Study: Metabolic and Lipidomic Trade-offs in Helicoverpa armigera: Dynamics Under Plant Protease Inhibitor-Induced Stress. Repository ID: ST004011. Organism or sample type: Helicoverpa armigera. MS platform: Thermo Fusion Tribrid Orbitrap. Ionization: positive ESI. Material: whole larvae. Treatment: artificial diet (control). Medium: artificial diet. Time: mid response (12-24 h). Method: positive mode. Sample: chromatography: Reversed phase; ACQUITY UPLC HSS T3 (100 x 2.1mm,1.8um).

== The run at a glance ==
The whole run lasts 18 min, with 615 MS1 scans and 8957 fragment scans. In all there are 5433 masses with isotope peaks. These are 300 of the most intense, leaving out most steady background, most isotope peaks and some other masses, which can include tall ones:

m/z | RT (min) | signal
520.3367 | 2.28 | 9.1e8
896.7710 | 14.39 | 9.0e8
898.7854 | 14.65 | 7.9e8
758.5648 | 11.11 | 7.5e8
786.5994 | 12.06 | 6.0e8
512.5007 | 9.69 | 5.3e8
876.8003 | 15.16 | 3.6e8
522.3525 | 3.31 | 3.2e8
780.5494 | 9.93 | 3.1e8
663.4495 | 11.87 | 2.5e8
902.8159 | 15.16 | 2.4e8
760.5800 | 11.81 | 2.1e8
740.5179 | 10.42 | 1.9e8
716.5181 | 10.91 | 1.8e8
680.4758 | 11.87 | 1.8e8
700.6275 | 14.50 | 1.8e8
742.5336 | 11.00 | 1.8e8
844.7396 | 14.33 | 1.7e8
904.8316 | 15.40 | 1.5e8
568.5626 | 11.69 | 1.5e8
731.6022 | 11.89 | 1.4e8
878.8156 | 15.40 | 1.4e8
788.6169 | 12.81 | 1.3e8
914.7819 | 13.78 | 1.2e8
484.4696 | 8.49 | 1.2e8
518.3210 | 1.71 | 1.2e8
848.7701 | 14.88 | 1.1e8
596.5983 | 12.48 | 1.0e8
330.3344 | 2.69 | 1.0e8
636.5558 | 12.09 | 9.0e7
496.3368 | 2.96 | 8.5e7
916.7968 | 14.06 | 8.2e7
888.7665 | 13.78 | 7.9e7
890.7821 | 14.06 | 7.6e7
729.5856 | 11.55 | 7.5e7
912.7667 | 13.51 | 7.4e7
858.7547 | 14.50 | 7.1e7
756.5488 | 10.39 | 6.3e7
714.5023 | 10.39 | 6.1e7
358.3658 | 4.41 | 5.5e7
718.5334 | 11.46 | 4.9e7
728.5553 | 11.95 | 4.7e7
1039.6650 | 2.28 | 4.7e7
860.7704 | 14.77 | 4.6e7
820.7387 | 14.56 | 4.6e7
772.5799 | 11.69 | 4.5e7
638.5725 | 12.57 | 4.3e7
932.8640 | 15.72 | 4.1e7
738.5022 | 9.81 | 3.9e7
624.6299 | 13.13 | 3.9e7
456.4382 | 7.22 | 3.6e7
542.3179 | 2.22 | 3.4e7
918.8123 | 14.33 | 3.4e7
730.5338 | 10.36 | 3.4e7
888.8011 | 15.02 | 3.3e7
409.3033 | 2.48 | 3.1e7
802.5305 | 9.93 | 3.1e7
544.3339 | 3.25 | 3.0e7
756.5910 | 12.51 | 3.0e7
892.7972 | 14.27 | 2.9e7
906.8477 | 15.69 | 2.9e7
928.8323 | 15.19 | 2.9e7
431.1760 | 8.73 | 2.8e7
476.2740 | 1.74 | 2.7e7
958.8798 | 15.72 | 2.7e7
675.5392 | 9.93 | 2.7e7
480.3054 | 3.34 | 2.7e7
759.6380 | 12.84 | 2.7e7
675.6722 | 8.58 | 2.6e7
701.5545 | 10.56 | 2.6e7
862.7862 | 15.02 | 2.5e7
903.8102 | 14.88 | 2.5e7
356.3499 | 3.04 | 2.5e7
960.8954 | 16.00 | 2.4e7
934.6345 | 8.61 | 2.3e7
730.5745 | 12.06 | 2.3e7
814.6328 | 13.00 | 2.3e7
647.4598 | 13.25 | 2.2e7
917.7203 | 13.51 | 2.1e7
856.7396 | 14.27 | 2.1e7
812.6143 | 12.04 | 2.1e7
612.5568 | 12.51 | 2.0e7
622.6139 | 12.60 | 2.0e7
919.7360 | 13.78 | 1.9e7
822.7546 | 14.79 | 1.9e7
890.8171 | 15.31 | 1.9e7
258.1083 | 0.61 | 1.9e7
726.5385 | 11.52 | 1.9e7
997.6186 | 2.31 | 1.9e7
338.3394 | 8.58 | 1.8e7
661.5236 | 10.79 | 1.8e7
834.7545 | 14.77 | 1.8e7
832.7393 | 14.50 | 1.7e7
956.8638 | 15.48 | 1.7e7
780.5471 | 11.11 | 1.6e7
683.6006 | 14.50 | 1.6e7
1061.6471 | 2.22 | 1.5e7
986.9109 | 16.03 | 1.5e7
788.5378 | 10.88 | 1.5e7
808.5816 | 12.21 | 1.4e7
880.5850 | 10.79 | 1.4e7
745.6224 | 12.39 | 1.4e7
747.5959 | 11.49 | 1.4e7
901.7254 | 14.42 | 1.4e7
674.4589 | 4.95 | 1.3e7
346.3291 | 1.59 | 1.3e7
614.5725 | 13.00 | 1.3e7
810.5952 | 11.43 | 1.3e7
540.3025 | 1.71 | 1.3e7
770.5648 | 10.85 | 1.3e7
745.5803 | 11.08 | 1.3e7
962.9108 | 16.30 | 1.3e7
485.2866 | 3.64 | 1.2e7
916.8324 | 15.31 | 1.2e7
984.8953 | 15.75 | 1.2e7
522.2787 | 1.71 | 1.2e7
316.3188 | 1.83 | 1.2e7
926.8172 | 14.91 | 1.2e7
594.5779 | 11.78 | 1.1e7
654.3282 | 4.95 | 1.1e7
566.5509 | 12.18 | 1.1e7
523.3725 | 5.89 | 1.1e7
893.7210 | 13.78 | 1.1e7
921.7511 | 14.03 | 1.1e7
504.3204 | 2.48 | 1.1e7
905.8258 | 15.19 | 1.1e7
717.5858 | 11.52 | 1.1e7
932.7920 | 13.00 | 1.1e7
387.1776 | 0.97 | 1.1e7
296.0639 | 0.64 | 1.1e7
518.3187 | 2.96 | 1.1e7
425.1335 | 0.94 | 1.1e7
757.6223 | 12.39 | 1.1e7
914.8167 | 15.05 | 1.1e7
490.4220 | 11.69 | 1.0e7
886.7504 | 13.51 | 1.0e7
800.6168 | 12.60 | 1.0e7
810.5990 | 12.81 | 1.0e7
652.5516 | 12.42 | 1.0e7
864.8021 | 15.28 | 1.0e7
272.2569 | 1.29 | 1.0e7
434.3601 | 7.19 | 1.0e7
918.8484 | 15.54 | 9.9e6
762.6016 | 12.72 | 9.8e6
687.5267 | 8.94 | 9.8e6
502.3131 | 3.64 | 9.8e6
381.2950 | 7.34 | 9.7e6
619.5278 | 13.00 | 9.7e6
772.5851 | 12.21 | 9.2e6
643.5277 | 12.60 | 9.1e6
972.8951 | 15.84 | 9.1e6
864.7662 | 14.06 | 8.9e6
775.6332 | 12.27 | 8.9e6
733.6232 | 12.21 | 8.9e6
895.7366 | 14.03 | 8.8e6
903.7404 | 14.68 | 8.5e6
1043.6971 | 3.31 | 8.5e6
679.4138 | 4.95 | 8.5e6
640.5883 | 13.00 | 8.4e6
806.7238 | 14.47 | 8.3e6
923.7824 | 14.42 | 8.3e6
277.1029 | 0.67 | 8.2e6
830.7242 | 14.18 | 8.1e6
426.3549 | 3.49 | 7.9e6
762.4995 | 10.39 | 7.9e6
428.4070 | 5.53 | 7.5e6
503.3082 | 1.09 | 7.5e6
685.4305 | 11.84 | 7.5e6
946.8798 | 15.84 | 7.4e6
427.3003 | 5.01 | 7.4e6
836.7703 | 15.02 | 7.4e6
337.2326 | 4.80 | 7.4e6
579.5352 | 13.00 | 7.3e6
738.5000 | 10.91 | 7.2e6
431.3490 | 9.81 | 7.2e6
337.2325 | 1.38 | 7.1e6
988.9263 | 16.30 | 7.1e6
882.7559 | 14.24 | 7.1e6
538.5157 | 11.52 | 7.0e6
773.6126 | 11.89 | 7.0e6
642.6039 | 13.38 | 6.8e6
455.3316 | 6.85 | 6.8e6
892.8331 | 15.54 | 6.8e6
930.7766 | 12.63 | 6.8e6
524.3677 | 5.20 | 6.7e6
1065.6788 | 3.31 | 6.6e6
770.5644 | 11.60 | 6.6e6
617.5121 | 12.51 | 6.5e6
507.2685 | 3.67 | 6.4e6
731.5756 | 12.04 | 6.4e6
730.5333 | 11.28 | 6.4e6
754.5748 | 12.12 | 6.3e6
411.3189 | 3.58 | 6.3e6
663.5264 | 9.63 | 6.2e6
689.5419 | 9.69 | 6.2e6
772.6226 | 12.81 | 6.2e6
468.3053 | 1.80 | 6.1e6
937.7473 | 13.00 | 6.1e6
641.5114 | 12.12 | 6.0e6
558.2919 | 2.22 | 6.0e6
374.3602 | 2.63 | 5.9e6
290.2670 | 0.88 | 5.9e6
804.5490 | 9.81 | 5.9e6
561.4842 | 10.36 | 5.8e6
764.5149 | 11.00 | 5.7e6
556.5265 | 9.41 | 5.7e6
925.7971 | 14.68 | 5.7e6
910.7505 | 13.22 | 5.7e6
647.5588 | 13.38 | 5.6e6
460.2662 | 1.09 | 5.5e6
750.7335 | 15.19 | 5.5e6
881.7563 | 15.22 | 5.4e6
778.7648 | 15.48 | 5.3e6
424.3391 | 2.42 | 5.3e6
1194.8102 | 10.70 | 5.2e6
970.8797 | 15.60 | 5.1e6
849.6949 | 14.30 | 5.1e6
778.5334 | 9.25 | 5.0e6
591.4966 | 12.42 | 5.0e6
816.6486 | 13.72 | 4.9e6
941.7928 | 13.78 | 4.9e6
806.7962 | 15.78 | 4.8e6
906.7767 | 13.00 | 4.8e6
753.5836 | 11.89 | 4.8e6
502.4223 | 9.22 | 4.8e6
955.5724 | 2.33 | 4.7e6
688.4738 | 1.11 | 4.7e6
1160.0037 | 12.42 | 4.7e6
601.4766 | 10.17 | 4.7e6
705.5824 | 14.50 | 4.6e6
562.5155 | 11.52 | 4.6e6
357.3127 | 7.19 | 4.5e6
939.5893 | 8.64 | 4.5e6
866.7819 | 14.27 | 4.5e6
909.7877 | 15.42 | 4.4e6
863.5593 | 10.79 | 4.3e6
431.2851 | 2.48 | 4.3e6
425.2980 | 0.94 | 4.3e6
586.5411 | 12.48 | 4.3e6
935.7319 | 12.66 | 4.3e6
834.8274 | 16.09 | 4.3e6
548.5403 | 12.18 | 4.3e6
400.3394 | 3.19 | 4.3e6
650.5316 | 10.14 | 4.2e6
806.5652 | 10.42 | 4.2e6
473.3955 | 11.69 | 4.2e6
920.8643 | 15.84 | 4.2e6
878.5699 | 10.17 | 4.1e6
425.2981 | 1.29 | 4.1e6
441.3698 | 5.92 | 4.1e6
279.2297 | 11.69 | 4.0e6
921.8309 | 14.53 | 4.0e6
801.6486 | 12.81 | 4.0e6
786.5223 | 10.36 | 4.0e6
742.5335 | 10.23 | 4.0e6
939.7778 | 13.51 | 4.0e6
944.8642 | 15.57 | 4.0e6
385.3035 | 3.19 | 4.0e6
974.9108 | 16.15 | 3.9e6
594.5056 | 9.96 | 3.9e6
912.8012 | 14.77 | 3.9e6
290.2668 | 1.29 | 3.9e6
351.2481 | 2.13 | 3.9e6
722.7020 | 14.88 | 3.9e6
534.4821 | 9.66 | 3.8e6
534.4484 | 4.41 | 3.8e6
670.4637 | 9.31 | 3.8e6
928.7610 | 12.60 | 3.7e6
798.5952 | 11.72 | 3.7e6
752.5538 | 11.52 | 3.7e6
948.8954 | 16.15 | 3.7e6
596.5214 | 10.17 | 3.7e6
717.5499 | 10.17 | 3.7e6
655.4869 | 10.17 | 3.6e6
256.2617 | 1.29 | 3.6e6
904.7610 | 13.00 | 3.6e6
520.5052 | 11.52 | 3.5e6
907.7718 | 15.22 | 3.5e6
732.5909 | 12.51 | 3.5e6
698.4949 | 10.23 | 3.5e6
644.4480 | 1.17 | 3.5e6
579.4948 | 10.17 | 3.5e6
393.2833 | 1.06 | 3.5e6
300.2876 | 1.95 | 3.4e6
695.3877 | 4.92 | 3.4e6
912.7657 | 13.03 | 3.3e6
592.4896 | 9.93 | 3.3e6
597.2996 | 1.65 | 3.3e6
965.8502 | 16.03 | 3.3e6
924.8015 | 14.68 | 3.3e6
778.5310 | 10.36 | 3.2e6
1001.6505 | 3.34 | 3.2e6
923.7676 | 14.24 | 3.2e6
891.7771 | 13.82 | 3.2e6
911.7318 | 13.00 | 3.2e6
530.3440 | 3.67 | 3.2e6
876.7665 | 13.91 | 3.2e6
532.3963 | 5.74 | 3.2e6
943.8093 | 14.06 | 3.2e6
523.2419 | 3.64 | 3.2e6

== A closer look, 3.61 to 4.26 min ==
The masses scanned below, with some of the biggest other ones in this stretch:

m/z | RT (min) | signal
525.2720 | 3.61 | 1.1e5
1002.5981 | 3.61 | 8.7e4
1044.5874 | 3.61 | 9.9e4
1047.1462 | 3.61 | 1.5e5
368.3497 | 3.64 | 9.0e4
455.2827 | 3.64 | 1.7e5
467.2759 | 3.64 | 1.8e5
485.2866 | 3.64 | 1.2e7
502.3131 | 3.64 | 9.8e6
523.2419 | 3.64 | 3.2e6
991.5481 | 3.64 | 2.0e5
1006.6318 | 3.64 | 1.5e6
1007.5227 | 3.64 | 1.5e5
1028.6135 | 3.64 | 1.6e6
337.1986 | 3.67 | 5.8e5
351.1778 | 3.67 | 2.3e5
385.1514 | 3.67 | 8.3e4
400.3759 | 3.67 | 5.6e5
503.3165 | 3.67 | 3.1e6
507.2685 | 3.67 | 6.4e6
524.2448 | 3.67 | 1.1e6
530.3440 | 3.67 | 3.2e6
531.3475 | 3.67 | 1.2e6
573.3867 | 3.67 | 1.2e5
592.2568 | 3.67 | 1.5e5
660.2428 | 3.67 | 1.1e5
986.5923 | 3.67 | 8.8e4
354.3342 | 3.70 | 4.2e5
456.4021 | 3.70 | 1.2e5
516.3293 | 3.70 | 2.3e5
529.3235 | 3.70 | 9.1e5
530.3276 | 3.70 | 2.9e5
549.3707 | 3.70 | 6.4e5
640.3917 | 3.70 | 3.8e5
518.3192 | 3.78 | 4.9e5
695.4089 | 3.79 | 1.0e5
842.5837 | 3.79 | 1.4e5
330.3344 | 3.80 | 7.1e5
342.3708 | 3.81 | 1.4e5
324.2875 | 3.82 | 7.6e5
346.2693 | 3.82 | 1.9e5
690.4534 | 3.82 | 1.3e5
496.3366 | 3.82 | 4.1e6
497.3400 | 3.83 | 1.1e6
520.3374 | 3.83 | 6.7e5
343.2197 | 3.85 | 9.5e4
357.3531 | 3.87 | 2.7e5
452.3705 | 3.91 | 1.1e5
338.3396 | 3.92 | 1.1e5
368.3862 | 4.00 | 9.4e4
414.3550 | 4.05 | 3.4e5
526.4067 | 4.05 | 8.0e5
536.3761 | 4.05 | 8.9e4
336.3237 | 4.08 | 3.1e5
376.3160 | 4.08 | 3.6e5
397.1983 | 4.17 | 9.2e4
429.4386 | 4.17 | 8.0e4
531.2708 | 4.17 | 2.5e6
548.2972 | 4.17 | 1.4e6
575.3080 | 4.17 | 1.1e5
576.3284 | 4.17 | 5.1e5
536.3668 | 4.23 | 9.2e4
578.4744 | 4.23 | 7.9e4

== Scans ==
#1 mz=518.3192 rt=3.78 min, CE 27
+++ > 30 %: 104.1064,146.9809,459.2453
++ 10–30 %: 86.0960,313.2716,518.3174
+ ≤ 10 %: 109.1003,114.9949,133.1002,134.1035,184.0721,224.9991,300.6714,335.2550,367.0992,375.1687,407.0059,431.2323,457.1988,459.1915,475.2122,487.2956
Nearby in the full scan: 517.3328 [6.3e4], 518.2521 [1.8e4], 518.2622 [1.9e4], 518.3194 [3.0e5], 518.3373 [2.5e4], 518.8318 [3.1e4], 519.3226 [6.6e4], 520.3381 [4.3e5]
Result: C24H50NO7P, seen as [M+Na]+: LPC 16:0. Class: lysophosphatidylcholine.
Annotated peaks:
- 518.3174: C24H50NNaO7P+ (precursor)
- 459.2453: C21H41NaO7P+ (loss of C3H9N)
- 313.2716: C19H37O3+
- 146.9809: C2H5NaO4P+
- 109.1003: C8H13+
- 104.1064: C5H14NO+
- 86.0960: C5H12N+

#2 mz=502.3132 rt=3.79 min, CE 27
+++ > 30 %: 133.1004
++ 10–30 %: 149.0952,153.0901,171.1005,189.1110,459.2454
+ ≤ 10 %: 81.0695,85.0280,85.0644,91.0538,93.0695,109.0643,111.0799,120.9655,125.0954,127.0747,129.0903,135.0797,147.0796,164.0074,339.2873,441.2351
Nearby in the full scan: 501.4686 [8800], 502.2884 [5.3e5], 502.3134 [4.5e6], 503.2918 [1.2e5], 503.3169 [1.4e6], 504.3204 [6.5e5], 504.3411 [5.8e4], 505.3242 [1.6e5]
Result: C29H40O6, [M+NH4]+: CCCc1ccc(C2OC(C(O)CO)C3OC(c4ccc(CCC)cc4)OC(CCC)C3O2)cc1 or an isomer (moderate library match). (Benzenoids > Benzene and substituted derivatives).
Annotated peaks:
- 189.1110: C9H17O4+
- 171.1005: C9H15O3+
- 153.0901: C9H13O2+
- 149.0952: C10H13O+
- 147.0796: C10H11O+
- 133.1004: C10H13+
- 109.0643: C7H9O+
- 91.0538: C7H7+
- 85.0644: C5H9O+

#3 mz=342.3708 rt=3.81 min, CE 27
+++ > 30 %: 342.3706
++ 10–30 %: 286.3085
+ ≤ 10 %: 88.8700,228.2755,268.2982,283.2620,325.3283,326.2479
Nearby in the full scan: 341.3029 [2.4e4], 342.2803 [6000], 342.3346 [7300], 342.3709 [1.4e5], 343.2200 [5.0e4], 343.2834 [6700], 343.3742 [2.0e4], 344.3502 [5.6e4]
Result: Tentative composition C22H48NO+.
Annotated peaks:
- 342.3706: C22H48NO+ (precursor)
- 286.3085: C18H40NO+ (loss of C4H8)
- 268.2982: C18H38N+ (loss of C4H10O)

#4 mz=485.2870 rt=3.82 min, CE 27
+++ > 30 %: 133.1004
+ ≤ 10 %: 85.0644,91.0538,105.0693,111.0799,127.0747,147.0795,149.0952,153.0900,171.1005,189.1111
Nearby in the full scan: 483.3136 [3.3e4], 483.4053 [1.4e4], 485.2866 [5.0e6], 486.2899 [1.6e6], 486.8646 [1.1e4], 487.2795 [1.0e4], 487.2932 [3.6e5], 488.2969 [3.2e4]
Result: Appears at about the same time as scan 2, and the two masses fit one molecule, C29H40O6, as [M+NH4]+ there and [M+H]+ here. [M+H]+ of C29H40O6; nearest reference CCCc1ccc(C2OC(C(O)CO)C3OC(c4ccc(CCC)cc4)OC(CCC)C3O2)cc1, or a close isomer. Class: Benzenoids > Benzene and substituted derivatives.
Annotated peaks:
- 153.0900: C9H13O2+
- 149.0952: C10H13O+
- 147.0795: C10H11O+
- 133.1004: C10H13+
- 111.0799: C7H11O+
- 105.0693: C8H9+
- 91.0538: C7H7+

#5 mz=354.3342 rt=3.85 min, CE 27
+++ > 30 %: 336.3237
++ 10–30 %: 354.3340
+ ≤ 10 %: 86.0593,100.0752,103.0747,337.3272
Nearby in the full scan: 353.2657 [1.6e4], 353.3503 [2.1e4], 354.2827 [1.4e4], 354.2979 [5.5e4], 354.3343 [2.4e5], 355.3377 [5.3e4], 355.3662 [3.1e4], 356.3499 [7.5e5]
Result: Likely formula C22H43NO2 ([M+H]+, ion C22H44NO2+).
Chance of each structure for C22H43NO2 [M+H]+:
- 4-[[(Z)-octadec-9-enyl]amino]butanoic acid, CCCCCCCCC=CCCCCCCCCNCCCC(=O)O (10%)
- none of these (90%)
Annotated peaks:
- 354.3340: C22H44NO2+ (precursor)
- 336.3237: C22H42NO+ (loss of H2O)
- 100.0752: C5H10NO+

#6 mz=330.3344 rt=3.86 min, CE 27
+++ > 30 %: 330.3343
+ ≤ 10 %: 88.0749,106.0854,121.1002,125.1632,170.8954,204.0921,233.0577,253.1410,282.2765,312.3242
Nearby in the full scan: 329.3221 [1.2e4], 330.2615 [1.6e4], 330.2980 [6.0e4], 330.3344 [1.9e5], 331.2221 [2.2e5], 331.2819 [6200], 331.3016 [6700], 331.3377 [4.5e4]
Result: The ion is C20H44NO2+.
Annotated peaks:
- 330.3343: C20H44NO2+ (precursor)
- 312.3242: C20H42NO+ (loss of H2O)
- 282.2765: C18H36NO+
- 121.1002: C9H13+

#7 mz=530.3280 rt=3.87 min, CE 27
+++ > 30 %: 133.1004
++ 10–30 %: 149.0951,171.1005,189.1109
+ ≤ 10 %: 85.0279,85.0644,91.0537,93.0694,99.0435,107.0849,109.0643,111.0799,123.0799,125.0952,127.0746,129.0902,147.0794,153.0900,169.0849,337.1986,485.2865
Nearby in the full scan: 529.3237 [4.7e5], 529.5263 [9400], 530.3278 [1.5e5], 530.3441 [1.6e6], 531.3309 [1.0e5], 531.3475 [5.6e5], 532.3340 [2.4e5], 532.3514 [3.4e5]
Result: C27H48NO7P, [M+H]+: LPE 22:4 or an isomer (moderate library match). Compound class: lysophosphatidylethanolamine.
Annotated peaks:
- 189.1109: C9H17O4+
- 171.1005: C9H15O3+
- 153.0900: C9H13O2+
- 149.0951: C10H13O+
- 147.0794: C10H11O+
- 133.1004: C10H13+
- 129.0902: C7H13O2+
- 127.0746: C7H11O2+
- 125.0952: C8H13O+
- 123.0799: C8H11O+
- 111.0799: C7H11O+
- 109.0643: C7H9O+
- 107.0849: C8H11+
- 99.0435: C5H7O2+
- 93.0694: C7H9+
- 91.0537: C7H7+

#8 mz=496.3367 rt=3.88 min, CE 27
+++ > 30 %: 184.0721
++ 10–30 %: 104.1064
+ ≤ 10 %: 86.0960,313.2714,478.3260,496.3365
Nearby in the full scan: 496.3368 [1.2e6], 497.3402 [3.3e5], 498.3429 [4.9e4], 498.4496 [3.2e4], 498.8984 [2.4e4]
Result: LPC 16:0, C24H50NO7P, [M+H]+; lysophosphatidylcholine by its class-specific fragments.
Annotated peaks:
- 496.3365: C24H51NO7P+ (precursor)
- 478.3260: C24H49NO6P+ (loss of H2O)
- 184.0721: C5H15NO4P+
- 104.1064: C5H14NO+

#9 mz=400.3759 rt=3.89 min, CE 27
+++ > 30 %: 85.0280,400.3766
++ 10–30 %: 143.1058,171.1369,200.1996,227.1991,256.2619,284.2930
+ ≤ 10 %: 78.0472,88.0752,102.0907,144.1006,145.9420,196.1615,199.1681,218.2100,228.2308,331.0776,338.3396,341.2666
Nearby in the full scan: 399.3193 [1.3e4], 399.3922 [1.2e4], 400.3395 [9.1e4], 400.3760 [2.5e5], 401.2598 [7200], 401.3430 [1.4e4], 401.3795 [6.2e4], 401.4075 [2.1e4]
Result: The ion is C24H50NO3+.
Chance of each structure for C24H50NO3 [M]+:
- CCCCCCCCCCCCCCCCCOC(CC(=O)O)C[N+](C)(C)C (in silico) (7%)
- CCCCCCCCCCCCCCCCCOC(=O)CC(O)C[N+](C)(C)C (in silico) (6%)
- none of these (87%)
Annotated peaks:
- 400.3766: C24H50NO3+ (precursor)
- 338.3396: C22H44NO+ (loss of C2H6O2)
- 284.2930: C18H38NO+
- 256.2619: C16H34NO+
- 228.2308: C14H30NO+
- 227.1991: C14H27O2+
- 218.2100: C12H28NO2+
- 200.1996: C12H26NO+
- 199.1681: C12H23O2+
- 171.1369: C10H19O2+
- 144.1006: C7H14NO2+
- 143.1058: C8H15O2+
- 102.0907: C5H12NO+
- 88.0752: C4H10NO+
- 85.0280: C4H5O2+

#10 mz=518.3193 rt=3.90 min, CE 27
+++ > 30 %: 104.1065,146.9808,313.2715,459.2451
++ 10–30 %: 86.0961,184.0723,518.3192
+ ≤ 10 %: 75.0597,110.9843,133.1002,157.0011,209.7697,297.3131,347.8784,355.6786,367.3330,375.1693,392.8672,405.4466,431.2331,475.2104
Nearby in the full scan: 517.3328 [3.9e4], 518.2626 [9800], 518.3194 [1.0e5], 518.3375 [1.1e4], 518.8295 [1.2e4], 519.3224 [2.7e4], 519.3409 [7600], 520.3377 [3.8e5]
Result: Level 3: C24H50NO7P | [M+Na]+ | LPC 16:0 or isomer. Class: lysophosphatidylcholine.
Annotated peaks:
- 518.3192: C24H50NNaO7P+ (precursor)
- 459.2451: C21H41NaO7P+ (loss of C3H9N)
- 313.2715: C19H37O3+
- 146.9808: C2H5NaO4P+
- 104.1065: C5H14NO+
- 86.0961: C5H12N+

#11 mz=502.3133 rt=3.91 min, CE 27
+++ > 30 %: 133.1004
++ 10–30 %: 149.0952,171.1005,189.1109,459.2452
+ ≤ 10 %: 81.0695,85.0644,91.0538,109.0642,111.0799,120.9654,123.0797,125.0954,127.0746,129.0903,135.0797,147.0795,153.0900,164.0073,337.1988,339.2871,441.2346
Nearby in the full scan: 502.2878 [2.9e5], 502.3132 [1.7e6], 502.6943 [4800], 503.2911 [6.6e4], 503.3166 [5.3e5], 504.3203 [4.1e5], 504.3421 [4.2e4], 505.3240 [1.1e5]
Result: Level 3: C29H40O6 | [M+NH4]+ | CCCc1ccc(C2OC(C(O)CO)C3OC(c4ccc(CCC)cc4)OC(CCC)C3O2)cc1 or isomer. (Benzene and substituted derivatives).
Annotated peaks:
- 189.1109: C9H17O4+
- 171.1005: C9H15O3+
- 153.0900: C9H13O2+
- 149.0952: C10H13O+
- 147.0795: C10H11O+
- 133.1004: C10H13+
- 109.0642: C7H9O+
- 91.0538: C7H7+
- 85.0644: C5H9O+

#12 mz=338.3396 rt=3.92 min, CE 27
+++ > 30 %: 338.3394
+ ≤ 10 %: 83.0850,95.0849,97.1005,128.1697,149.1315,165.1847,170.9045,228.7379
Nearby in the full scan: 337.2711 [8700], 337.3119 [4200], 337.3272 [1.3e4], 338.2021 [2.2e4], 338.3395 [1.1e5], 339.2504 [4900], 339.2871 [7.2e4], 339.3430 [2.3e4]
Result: Tentative composition C22H44NO+.
Annotated peaks:
- 338.3394: C22H44NO+ (precursor)
- 149.1315: C11H17+
- 97.1005: C7H13+
- 95.0849: C7H11+
- 83.0850: C6H11+

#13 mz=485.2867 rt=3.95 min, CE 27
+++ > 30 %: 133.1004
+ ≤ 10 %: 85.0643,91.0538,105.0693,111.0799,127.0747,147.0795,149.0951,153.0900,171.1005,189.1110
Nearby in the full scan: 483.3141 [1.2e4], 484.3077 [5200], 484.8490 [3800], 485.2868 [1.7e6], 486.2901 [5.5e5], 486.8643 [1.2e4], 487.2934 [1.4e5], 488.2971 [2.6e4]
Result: Appears at about the same time as scan 2, and together they fit one molecule, C29H40O6, as [M+NH4]+ there and [M+H]+ here. Level 3: C29H40O6 | [M+H]+ | CCCc1ccc(C2OC(C(O)CO)C3OC(c4ccc(CCC)cc4)OC(CCC)C3O2)cc1 or isomer. Belongs to Benzene and substituted derivatives.
Annotated peaks:
- 153.0900: C9H13O2+
- 149.0951: C10H13O+
- 147.0795: C10H11O+
- 133.1004: C10H13+
- 111.0799: C7H11O+
- 105.0693: C8H9+
- 91.0538: C7H7+

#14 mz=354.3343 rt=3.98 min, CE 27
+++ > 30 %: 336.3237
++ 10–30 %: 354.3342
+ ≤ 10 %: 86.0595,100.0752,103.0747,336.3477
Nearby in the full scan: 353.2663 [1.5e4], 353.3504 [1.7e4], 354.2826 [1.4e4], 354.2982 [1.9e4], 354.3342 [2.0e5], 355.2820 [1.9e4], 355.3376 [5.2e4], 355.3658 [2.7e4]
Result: Likely formula C22H43NO2 ([M+H]+, ion C22H44NO2+).
Chance of each structure for C22H43NO2 [M+H]+:
- 4-[[(Z)-octadec-9-enyl]amino]butanoic acid, CCCCCCCCC=CCCCCCCCCNCCCC(=O)O (10%)
- none of these (90%)
Annotated peaks:
- 354.3342: C22H44NO2+ (precursor)
- 336.3237: C22H42NO+ (loss of H2O)
- 100.0752: C5H10NO+

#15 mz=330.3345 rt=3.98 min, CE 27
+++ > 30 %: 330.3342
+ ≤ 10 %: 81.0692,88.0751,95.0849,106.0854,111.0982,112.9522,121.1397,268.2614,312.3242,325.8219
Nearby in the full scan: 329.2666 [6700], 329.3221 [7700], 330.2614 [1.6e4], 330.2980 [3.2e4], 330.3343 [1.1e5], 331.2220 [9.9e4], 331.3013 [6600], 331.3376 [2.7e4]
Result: The ion is C20H44NO2+.
Annotated peaks:
- 330.3342: C20H44NO2+ (precursor)
- 312.3242: C20H42NO+ (loss of H2O)
- 268.2614: C17H34NO+
- 95.0849: C7H11+
- 81.0692: C6H9+

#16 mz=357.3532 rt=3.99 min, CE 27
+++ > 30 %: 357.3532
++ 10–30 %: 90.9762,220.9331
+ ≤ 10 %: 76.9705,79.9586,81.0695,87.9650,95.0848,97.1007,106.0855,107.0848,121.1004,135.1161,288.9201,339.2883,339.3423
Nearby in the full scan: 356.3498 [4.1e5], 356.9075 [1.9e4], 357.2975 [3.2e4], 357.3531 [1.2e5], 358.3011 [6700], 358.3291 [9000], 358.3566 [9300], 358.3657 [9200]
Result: Tentative composition C22H46NO2+. What was isolated is the M+1 isotope of that ion.

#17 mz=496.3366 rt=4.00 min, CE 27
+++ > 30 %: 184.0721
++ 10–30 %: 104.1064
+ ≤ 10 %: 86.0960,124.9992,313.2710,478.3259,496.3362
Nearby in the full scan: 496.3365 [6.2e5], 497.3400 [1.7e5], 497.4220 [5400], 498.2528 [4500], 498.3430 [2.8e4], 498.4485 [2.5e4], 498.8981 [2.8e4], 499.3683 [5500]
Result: Fragments are those of a lysophosphatidylcholine. Mass fits LPC 16:0, C24H50NO7P, as [M+H]+.
Annotated peaks:
- 496.3362: C24H51NO7P+ (precursor)
- 478.3259: C24H49NO6P+ (loss of H2O)
- 184.0721: C5H15NO4P+
- 104.1064: C5H14NO+

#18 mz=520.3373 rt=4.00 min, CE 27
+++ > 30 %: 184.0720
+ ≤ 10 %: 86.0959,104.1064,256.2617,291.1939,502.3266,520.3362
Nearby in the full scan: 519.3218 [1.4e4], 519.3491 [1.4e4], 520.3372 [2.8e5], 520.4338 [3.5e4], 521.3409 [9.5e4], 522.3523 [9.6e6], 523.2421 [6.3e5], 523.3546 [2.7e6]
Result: [M+H]+ of LPC 18:2, C26H50NO7P (rule-based lipid annotation).
Annotated peaks:
- 520.3362: C26H51NO7P+ (precursor)
- 256.2617: C16H34NO+
- 184.0720: C5H15NO4P+
- 104.1064: C5H14NO+

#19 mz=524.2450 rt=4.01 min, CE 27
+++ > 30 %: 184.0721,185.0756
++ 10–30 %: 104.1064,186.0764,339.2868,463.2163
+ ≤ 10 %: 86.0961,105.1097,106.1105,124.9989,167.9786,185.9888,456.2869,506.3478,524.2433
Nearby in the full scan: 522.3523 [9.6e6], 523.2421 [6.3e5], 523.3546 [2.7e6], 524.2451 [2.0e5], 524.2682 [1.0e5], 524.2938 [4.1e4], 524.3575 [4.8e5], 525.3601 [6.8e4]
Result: Low-mass fragments fit 104.1064 C5H14NO+. Possible markers: 104.1064 (choline). Candidate ion formulas, none certain: C24H39NNaO10+, score 0.27. The spectrum may be mixed.

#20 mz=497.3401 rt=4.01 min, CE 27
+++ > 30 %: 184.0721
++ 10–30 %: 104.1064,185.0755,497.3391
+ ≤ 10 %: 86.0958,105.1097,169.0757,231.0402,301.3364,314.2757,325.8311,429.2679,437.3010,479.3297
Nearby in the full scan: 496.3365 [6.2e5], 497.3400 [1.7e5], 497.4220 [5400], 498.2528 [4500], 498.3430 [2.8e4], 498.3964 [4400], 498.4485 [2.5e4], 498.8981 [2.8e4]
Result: The ion is C24H51NO7P+. Likely class: Glycerophospholipids. What was isolated is the M+1 isotope of that ion.

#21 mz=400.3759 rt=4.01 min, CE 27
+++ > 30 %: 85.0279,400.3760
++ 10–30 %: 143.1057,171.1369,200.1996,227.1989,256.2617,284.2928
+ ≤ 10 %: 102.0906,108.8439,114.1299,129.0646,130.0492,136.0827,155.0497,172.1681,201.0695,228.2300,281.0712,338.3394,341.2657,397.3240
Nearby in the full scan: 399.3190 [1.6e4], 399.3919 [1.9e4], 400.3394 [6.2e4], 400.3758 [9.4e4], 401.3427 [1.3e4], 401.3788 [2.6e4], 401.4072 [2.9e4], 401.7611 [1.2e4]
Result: The ion is C24H50NO3+.
Chance of each structure for C24H50NO3 [M]+:
- CCCCCCCCCCCCCCCCCOC(CC(=O)O)C[N+](C)(C)C (in silico) (7%)
- CCCCCCCCCCCCCCCCCOC(=O)CC(O)C[N+](C)(C)C (in silico) (6%)
- none of these (87%)
Annotated peaks:
- 400.3760: C24H50NO3+ (precursor)
- 338.3394: C22H44NO+ (loss of C2H6O2)
- 284.2928: C18H38NO+
- 256.2617: C16H34NO+
- 228.2300: C14H30NO+
- 227.1989: C14H27O2+
- 200.1996: C12H26NO+
- 172.1681: C10H22NO+
- 171.1369: C10H19O2+
- 143.1057: C8H15O2+
- 102.0906: C5H12NO+
- 85.0279: C4H5O2+

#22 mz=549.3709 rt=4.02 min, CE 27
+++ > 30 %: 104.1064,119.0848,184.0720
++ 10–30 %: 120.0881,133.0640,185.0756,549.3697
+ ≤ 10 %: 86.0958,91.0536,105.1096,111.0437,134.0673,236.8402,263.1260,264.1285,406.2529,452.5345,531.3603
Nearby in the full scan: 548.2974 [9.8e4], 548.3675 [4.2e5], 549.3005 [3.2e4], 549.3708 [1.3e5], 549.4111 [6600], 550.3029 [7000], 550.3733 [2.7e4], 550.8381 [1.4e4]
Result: A weak lead: LPC 20:2, C28H54NO7P, [M+H]+. What was isolated is the M+1 isotope of that ion.

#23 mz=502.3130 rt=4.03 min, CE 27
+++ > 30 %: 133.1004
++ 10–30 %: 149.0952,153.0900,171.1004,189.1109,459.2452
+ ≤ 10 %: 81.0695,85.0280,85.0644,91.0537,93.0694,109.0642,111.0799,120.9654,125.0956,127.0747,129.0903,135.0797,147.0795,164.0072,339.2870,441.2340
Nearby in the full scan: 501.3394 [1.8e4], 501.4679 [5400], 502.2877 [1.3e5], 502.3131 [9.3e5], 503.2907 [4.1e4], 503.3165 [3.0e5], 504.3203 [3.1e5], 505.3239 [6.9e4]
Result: Level 3: C29H40O6 | [M+NH4]+ | CCCc1ccc(C2OC(C(O)CO)C3OC(c4ccc(CCC)cc4)OC(CCC)C3O2)cc1 or isomer. Compound class: Benzenoids / Benzene and substituted derivatives.
Annotated peaks:
- 189.1109: C9H17O4+
- 171.1004: C9H15O3+
- 153.0900: C9H13O2+
- 149.0952: C10H13O+
- 147.0795: C10H11O+
- 133.1004: C10H13+
- 109.0642: C7H9O+
- 91.0537: C7H7+
- 85.0644: C5H9O+

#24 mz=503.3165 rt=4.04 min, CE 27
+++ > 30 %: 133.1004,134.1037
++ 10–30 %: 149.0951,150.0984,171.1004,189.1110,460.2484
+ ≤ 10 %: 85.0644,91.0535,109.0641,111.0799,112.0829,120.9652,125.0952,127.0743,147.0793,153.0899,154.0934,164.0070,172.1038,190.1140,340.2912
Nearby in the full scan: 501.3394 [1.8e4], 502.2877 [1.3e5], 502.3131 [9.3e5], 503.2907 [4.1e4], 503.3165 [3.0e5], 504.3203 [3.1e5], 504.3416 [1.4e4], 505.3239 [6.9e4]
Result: Likely CCCc1ccc(C2OC(C(O)CO)C3OC(c4ccc(CCC)cc4)OC(CCC)C3O2)cc1 (C29H40O6, [M+NH4]+). Likely class: Benzene and substituted derivatives. What was isolated is the M+1 isotope of that ion.

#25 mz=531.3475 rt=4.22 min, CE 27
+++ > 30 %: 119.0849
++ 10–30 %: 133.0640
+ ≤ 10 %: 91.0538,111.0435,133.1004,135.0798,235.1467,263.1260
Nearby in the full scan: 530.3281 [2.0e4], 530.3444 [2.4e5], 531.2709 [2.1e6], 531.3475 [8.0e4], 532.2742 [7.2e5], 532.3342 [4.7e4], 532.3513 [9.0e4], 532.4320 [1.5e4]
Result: No annotation. The spectrum may be mixed.

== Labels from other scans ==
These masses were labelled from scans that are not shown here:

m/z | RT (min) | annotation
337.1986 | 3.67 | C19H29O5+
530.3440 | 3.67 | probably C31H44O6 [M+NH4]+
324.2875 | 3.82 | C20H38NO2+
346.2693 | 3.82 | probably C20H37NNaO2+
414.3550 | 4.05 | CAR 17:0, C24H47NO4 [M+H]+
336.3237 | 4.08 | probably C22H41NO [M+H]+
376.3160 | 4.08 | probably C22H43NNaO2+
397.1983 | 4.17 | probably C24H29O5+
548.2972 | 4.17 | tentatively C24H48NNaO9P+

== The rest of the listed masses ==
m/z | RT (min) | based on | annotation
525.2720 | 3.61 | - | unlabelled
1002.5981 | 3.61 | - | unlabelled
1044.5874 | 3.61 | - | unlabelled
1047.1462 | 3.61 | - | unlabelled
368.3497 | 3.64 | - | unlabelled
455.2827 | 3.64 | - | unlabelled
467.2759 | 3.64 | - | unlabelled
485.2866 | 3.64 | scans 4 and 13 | tentatively CCCc1ccc(C2OC(C(O)CO)C3OC(c4ccc(CCC)cc4)OC(CCC)C3O2)cc1 or an isomer, C29H40O6 [M+H]+
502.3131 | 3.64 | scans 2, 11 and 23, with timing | probably [M+NH4]+ of the molecule that gives 485.2866 (C29H40O6)
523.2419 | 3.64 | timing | probably [M+K]+ of the molecule that gives 485.2866 (C29H40O6)
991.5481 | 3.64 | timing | probably [2M+Na]+ of the molecule that gives 485.2866 (C29H40O6)
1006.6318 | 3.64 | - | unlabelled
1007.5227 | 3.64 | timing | probably [2M+K]+ of the molecule that gives 485.2866 (C29H40O6)
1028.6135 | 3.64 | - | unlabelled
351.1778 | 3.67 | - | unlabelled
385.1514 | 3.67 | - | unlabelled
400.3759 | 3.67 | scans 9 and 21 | C24H50NO3+
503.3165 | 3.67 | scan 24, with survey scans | probably an isotope peak of 502.3131
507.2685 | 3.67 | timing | probably [M+Na]+ of the molecule that gives 485.2866 (C29H40O6)
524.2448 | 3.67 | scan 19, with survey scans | probably an isotope peak of 523.2419
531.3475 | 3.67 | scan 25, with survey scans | probably an isotope peak of 530.3440
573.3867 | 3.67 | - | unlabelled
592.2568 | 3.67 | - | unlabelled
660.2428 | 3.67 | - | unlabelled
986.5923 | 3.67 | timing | probably [2M+NH4]+ of the molecule that gives 485.2866 (C29H40O6)
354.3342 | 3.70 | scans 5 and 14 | probably C22H43NO2 [M+H]+
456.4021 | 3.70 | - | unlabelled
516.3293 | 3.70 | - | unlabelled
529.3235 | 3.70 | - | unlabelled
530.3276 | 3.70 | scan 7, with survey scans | probably an isotope peak of 529.3235, and not the ion that its scan alone suggests
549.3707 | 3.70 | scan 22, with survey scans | probably an isotope peak of 548.3675
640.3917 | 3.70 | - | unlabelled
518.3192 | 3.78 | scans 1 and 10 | putatively LPC 16:0, C24H50NO7P [M+Na]+
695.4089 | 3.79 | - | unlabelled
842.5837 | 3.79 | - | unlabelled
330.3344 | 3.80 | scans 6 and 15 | C20H44NO2+
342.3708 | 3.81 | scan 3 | tentatively C22H48NO+
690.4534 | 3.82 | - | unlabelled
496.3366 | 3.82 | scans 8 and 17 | LPC 16:0, C24H50NO7P [M+H]+
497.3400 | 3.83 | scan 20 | perhaps an isotope peak of C24H51NO7P+
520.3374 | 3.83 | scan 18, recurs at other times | LPC 18:2, C26H50NO7P [M+H]+ (perhaps background, or a peak's tail)
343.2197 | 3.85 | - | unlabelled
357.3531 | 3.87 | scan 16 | perhaps an isotope peak of C22H46NO2+
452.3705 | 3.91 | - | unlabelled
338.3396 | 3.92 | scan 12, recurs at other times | tentatively C22H44NO+ (perhaps background, or a peak's tail)
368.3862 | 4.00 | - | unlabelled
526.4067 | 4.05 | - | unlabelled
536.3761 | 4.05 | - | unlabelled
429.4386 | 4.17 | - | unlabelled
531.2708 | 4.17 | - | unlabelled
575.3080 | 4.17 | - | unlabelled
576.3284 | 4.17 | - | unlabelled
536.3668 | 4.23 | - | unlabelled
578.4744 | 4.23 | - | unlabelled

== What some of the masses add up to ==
- At 3.64 min, 7 masses probably come from one molecule, tentatively CCCc1ccc(C2OC(C(O)CO)C3OC(c4ccc(CCC)cc4)OC(CCC)C3O2)cc1 or an isomer (C29H40O6): 485.2866 [M+H]+, 507.2685 [M+Na]+, 502.3131 [M+NH4]+, 523.2419 [M+K]+, 991.5481 [2M+Na]+, 986.5923 [2M+NH4]+ and 1007.5227 [2M+K]+.